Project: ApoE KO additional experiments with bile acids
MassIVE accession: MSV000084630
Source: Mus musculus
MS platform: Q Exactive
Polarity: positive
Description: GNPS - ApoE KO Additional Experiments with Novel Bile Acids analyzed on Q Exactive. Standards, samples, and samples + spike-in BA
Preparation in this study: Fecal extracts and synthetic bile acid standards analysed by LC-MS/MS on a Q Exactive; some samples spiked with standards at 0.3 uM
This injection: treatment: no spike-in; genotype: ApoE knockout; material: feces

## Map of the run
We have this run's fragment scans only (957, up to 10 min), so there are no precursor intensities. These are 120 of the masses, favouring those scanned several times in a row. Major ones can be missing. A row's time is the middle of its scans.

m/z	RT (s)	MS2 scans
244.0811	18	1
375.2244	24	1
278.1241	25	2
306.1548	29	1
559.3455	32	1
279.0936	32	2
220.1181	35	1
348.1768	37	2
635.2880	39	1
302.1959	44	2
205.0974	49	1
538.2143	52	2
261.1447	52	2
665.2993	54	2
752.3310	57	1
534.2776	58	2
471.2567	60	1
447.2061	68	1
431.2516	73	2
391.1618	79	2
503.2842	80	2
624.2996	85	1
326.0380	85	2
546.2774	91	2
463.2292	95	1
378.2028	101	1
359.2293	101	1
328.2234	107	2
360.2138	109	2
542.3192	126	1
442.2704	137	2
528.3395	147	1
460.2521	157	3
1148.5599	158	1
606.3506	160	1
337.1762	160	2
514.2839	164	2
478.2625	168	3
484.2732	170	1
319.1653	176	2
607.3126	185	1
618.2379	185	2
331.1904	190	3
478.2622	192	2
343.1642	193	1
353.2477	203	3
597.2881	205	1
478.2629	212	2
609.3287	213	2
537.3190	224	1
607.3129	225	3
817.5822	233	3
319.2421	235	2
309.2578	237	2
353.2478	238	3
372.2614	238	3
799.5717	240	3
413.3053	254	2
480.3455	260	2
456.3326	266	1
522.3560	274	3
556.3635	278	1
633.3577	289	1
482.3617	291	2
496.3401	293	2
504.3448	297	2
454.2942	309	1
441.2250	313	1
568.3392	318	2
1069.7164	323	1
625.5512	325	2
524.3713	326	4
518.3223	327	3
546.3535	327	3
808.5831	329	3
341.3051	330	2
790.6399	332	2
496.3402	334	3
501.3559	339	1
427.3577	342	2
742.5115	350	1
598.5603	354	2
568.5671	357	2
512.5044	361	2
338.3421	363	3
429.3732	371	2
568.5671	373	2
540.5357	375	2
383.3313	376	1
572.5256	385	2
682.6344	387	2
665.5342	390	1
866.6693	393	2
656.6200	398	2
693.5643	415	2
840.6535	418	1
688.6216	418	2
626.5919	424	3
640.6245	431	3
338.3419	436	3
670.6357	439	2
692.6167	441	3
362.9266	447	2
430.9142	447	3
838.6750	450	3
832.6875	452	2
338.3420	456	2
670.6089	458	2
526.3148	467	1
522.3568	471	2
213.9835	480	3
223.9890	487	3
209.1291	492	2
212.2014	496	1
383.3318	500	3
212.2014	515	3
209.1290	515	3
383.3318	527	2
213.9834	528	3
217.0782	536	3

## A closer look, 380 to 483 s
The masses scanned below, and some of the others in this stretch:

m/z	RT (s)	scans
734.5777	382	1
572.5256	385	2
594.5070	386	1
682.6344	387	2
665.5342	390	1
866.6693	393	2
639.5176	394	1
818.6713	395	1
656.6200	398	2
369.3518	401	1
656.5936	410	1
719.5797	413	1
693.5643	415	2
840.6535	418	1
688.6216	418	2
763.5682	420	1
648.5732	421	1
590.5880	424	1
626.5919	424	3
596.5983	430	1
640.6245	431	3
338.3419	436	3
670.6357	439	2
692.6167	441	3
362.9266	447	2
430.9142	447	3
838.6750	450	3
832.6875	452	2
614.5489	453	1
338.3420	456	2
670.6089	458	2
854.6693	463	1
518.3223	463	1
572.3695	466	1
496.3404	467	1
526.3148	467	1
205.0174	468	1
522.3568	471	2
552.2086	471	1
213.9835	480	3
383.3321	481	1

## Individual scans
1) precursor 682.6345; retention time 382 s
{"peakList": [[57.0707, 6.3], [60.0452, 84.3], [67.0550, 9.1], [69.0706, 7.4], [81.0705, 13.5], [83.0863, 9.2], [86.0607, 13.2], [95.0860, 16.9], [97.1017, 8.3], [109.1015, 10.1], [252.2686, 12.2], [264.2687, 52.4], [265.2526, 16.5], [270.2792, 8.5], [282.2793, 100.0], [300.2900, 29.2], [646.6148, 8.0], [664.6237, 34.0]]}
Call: A weak lead: Cer 42:1;O4, C42H83NO5, [M+H]+. Confidence 0.53.
Peaks: 57.0707: C4H9+; 60.0452: C2H6NO+; 67.0550: C5H7+; 69.0706: C5H9+; 81.0705: C6H9+; 83.0863: C6H11+; 86.0607: C4H8NO+; 95.0860: C7H11+; 97.1017: C7H13+; 109.1015: C8H13+; 252.2686: C17H34N+; 264.2687: C18H34N+; 265.2526: C18H33O+; 270.2792: C17H36NO+; 282.2793: C18H36NO+; 300.2900: C18H38NO2+; 646.6148: C42H80NO3+ (loss of 2 H2O); 664.6237: C42H82NO4+ (loss of H2O)

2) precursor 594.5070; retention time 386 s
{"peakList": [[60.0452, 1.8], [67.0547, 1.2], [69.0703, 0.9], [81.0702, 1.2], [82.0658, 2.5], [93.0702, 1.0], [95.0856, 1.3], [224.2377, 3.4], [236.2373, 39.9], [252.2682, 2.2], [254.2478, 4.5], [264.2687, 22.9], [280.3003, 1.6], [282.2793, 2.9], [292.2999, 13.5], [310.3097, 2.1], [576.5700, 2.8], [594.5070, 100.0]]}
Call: Likely the lipid Cer 34:0;O4 (C34H69NO5, [M+Na]+). Another ion of the same compound would help confirm this. Confidence 0.90.
Peaks: 60.0452: C2H6NO+; 82.0658: C5H8N+; 224.2377: C15H30N+; 236.2373: C16H30N+; 252.2682: C17H34N+; 254.2478: C16H32NO+; 264.2687: C18H34N+; 282.2793: C18H36NO+; 292.2999: C20H38N+; 594.5070: C34H69NNaO5+ (precursor)

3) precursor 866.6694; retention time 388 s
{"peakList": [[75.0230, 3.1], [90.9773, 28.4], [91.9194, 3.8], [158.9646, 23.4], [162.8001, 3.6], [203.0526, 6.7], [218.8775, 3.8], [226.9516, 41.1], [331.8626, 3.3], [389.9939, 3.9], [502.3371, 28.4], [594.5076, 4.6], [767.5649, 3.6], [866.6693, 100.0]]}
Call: Composition C48H93NNaO10+; not identified further. Another ion of the same compound would help confirm this.

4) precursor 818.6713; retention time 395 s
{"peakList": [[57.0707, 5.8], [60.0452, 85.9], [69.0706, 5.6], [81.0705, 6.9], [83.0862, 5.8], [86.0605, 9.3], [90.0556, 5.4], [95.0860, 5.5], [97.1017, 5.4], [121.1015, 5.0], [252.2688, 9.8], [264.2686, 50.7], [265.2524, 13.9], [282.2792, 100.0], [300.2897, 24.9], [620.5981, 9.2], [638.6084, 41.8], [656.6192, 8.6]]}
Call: C46H92NO10+; most likely C46H91NO10 as [M+H]+. No structure assigned. Confidence 0.97.
Peaks: 57.0707: C4H9+; 60.0452: C2H6NO+; 69.0706: C5H9+; 81.0705: C6H9+; 83.0862: C6H11+; 86.0605: C4H8NO+; 90.0556: C3H8NO2+; 95.0860: C7H11+; 97.1017: C7H13+; 121.1015: C9H13+; 252.2688: C17H34N+; 264.2686: C18H34N+; 265.2524: C18H33O+; 282.2792: C18H36NO+; 300.2897: C18H38NO2+; 620.5981: C40H78NO3+; 638.6084: C40H80NO4+; 656.6192: C40H82NO5+

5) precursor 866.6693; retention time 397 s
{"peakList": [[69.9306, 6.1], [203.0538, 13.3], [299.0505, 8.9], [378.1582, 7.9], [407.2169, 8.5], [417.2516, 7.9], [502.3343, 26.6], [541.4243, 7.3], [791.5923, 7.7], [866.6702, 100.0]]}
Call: Tentative composition C48H93NNaO10+. Confidence 0.59.
Peaks: 203.0538: C6H12NaO6+; 417.2516: C24H35NO5+•; 502.3343: C24H49NNaO8+; 866.6702: C48H93NNaO10+ (precursor)

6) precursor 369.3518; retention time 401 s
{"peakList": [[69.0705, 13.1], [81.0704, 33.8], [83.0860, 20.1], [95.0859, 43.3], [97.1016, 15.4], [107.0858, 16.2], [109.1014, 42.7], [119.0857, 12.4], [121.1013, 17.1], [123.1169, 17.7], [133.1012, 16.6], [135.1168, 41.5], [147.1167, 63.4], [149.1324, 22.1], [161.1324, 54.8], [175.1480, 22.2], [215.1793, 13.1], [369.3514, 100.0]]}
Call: Composition C27H45+; not identified further. Confidence 1.00. Likely class: Steroids and steroid derivatives.
Peaks: 69.0705: C5H9+; 81.0704: C6H9+; 83.0860: C6H11+; 95.0859: C7H11+; 97.1016: C7H13+; 107.0858: C8H11+; 109.1014: C8H13+; 119.0857: C9H11+; 121.1013: C9H13+; 123.1169: C9H15+; 133.1012: C10H13+; 135.1168: C10H15+; 147.1167: C11H15+; 149.1324: C11H17+; 161.1324: C12H17+; 175.1480: C13H19+; 215.1793: C16H23+; 369.3514: C27H45+ (precursor)

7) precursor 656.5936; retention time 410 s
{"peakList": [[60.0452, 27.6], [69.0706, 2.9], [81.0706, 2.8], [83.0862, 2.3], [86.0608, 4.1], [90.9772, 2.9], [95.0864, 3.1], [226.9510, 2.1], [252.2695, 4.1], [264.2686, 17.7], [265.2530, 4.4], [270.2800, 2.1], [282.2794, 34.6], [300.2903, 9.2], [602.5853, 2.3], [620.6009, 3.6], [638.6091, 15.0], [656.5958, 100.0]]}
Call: Low-mass fragments fit 86.0608 C4H8NO+, 83.0862 C6H11+, 81.0706 C6H9+, 69.0706 C5H9+.

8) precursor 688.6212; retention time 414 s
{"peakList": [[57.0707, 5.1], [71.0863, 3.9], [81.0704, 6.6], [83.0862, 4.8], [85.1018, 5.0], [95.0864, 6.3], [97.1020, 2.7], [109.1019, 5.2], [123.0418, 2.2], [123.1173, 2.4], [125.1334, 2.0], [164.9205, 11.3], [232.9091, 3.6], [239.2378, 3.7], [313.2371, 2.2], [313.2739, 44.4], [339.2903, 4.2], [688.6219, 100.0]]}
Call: Low-mass fragments fit 123.1173 C9H15+, 109.1019 C8H13+, 85.1018 C6H13+, 83.0862 C6H11+, 81.0704 C6H9+.

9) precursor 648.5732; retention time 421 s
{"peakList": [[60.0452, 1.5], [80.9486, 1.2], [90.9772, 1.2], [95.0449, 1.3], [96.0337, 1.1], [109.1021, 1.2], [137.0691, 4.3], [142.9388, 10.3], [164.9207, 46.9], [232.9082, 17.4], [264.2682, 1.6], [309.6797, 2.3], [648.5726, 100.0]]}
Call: Tentative composition C39H79NNaO2S+. Another ion of the same compound would help confirm this.

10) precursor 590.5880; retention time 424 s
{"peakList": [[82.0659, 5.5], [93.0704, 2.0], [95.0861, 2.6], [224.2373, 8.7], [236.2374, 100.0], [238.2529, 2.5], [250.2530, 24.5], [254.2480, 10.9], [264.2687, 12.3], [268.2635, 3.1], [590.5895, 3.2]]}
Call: Composition C39H76NO2+; not identified further. Confidence 0.99.
Peaks: 82.0659: C5H8N+; 224.2373: C15H30N+; 236.2374: C16H30N+; 250.2530: C17H32N+; 254.2480: C16H32NO+; 264.2687: C18H34N+; 590.5895: C39H76NO2+ (precursor)

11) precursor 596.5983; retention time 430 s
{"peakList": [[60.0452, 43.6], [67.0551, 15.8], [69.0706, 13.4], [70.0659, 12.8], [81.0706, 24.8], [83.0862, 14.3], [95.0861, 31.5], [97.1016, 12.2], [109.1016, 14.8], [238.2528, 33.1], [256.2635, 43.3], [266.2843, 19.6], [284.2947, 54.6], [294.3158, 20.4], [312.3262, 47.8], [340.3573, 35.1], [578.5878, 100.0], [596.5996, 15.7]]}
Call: C38H78NO3+; most likely C38H77NO3 as [M+H]+. No structure assigned. Confidence 0.95. Likely class: Sphingolipids.
Peaks: 60.0452: C2H6NO+; 67.0551: C5H7+; 69.0706: C5H9+; 70.0659: C4H8N+; 81.0706: C6H9+; 83.0862: C6H11+; 95.0861: C7H11+; 97.1016: C7H13+; 109.1016: C8H13+; 238.2528: C16H32N+; 256.2635: C16H34NO+; 266.2843: C18H36N+; 284.2947: C18H38NO+; 294.3158: C20H40N+; 312.3262: C20H42NO+; 340.3573: C22H46NO+; 578.5878: C38H76NO2+ (loss of H2O); 596.5996: C38H78NO3+ (precursor)

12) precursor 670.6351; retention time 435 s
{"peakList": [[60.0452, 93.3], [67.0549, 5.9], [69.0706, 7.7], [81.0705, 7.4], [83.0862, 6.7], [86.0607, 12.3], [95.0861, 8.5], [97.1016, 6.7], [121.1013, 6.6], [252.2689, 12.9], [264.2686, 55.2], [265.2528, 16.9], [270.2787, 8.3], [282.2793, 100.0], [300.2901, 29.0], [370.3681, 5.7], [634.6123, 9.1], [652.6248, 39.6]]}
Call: C41H84NO5+; most likely C41H83NO5 as [M+H]+. No structure assigned. Confidence 0.98.
Peaks: 60.0452: C2H6NO+; 67.0549: C5H7+; 69.0706: C5H9+; 81.0705: C6H9+; 83.0862: C6H11+; 86.0607: C4H8NO+; 95.0861: C7H11+; 97.1016: C7H13+; 121.1013: C9H13+; 252.2689: C17H34N+; 264.2686: C18H34N+; 265.2528: C18H33O+; 270.2787: C17H36NO+; 282.2793: C18H36NO+; 300.2901: C18H38NO2+; 370.3681: C23H48NO2+; 634.6123: C41H80NO3+ (loss of 2 H2O); 652.6248: C41H82NO4+ (loss of H2O)

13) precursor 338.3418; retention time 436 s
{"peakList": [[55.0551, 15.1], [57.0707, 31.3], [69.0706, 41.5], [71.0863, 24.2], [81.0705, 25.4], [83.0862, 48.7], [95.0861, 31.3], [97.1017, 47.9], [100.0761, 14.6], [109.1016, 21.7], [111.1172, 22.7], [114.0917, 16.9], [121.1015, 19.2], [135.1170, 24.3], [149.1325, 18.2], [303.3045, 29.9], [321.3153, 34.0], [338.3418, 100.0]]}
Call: C22H43NO, seen as [M+H]+: FA 22:1 amide.
Peaks: 55.0551: C4H7+; 57.0707: C4H9+; 69.0706: C5H9+; 71.0863: C5H11+; 81.0705: C6H9+; 83.0862: C6H11+; 95.0861: C7H11+; 97.1017: C7H13+; 100.0761: C5H10NO+; 109.1016: C8H13+; 111.1172: C8H15+; 114.0917: C6H12NO+; 121.1015: C9H13+; 135.1170: C10H15+; 149.1325: C11H17+; 303.3045: C22H39+ (loss of H2O + NH3); 321.3153: C22H41O+ (loss of NH3); 338.3418: C22H44NO+ (precursor)

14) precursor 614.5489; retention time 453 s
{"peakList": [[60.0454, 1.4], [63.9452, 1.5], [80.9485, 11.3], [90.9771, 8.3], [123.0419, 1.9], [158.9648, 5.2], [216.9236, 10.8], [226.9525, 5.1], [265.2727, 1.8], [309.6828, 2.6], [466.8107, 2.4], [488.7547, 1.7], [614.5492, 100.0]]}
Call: Likely inorganic or metal-containing ion. Confidence 0.80.

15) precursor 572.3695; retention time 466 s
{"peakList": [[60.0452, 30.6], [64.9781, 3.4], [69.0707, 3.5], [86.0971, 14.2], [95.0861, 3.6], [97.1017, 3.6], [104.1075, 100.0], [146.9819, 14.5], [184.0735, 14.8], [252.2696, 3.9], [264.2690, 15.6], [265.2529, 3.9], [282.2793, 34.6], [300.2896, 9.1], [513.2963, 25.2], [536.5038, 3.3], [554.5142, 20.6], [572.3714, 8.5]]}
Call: C28H56NNaO7P+; most likely C28H56NO7P as [M+Na]+. No structure assigned. Confidence 0.98.
Peaks: 60.0452: C2H6NO+; 86.0971: C5H12N+; 104.1075: C5H14NO+; 146.9819: C2H5NaO4P+; 264.2690: C18H34N+; 282.2793: C18H36NO+; 300.2896: C18H38NO2+; 513.2963: C25H47NaO7P+ (loss of C3H9N); 572.3714: C28H56NNaO7P+ (precursor)

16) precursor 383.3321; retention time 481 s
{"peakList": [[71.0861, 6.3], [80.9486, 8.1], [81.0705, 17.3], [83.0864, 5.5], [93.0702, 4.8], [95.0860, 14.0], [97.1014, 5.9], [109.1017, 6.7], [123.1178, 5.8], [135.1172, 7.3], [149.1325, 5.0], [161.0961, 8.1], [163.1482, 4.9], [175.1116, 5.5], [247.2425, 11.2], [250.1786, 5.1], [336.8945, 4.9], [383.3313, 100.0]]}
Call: Tentative composition C27H43O+. Confidence 0.82.
Peaks: 71.0861: C5H11+; 81.0705: C6H9+; 83.0864: C6H11+; 93.0702: C7H9+; 95.0860: C7H11+; 97.1014: C7H13+; 109.1017: C8H13+; 123.1178: C9H15+; 135.1172: C10H15+; 149.1325: C11H17+; 161.0961: C11H13O+; 163.1482: C12H19+; 175.1116: C12H15O+; 247.2425: C18H31+; 383.3313: C27H43O+ (precursor)
Structure candidates for C27H42O [M+H]+, most likely first: Cholest-4,6-Dien-3-One, CC(C)CCCC(C)C1CCC2C3C=CC4=CC(=O)CCC4(C)C3CCC12C 13%; CC(C)CCCC(C)C1CCC2C3=CC=C4CC(=O)CCC4(C)C3CCC21C 3%; none of these 84%

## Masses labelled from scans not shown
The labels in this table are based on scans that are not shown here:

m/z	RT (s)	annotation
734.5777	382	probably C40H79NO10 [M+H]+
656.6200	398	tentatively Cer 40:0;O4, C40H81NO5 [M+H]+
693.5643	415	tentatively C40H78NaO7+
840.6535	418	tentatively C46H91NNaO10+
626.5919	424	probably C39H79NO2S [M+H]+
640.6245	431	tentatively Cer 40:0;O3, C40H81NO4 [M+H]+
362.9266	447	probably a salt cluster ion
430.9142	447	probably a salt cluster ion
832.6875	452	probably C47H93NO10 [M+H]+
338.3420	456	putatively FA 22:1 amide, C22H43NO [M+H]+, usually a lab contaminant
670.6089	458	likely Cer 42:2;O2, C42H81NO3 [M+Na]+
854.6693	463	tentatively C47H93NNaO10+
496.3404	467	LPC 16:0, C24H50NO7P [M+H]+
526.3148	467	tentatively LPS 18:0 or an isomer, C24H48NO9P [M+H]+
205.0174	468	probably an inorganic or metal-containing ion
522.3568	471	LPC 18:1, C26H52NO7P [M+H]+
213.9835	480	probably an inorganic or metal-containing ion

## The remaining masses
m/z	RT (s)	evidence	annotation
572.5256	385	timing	probably [M+H]+ of the molecule that gives 594.5070 (likely Cer 34:0;O4)
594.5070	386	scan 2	likely Cer 34:0;O4, C34H69NO5 [M+Na]+
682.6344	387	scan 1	tentatively Cer 42:1;O4, C42H83NO5 [M+H]+
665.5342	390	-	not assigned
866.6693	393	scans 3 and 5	probably C48H93NNaO10+
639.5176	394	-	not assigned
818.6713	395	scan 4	probably C46H91NO10 [M+H]+
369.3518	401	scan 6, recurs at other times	C27H45+ (perhaps background, or a peak's tail)
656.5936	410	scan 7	not assigned
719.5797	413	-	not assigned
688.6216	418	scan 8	not assigned
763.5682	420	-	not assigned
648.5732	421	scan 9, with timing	probably [M+Na]+ of the molecule that gives 626.5919 (C39H79NO2S)
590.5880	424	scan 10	C39H76NO2+
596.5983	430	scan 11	probably C38H77NO3 [M+H]+
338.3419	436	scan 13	putatively FA 22:1 amide, C22H43NO [M+H]+, usually a lab contaminant
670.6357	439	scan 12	probably C41H83NO5 [M+H]+
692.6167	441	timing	probably [M+Na]+ of the molecule that gives 670.6357 (C41H83NO5)
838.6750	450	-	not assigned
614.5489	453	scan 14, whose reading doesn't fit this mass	not assigned
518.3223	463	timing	probably [M+Na]+ of the molecule that gives 496.3404 (LPC 16:0)
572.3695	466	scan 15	probably C28H56NO7P [M+Na]+
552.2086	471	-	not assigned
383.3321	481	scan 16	tentatively C27H43O+

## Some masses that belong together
- At 386 s, 2 masses probably come from one molecule, likely Cer 34:0;O4 (C34H69NO5): 594.5070 [M+Na]+ and 572.5256 [M+H]+.
- At 424 s, 2 masses probably come from one molecule, C39H79NO2S: 626.5919 [M+H]+ and 648.5732 [M+Na]+.
- At 439 s, 2 masses probably come from one molecule, C41H83NO5: 670.6357 [M+H]+ and 692.6167 [M+Na]+.
- At 467 s, 2 masses probably come from one molecule, LPC 16:0 (C24H50NO7P): 496.3404 [M+H]+ and 518.3223 [M+Na]+.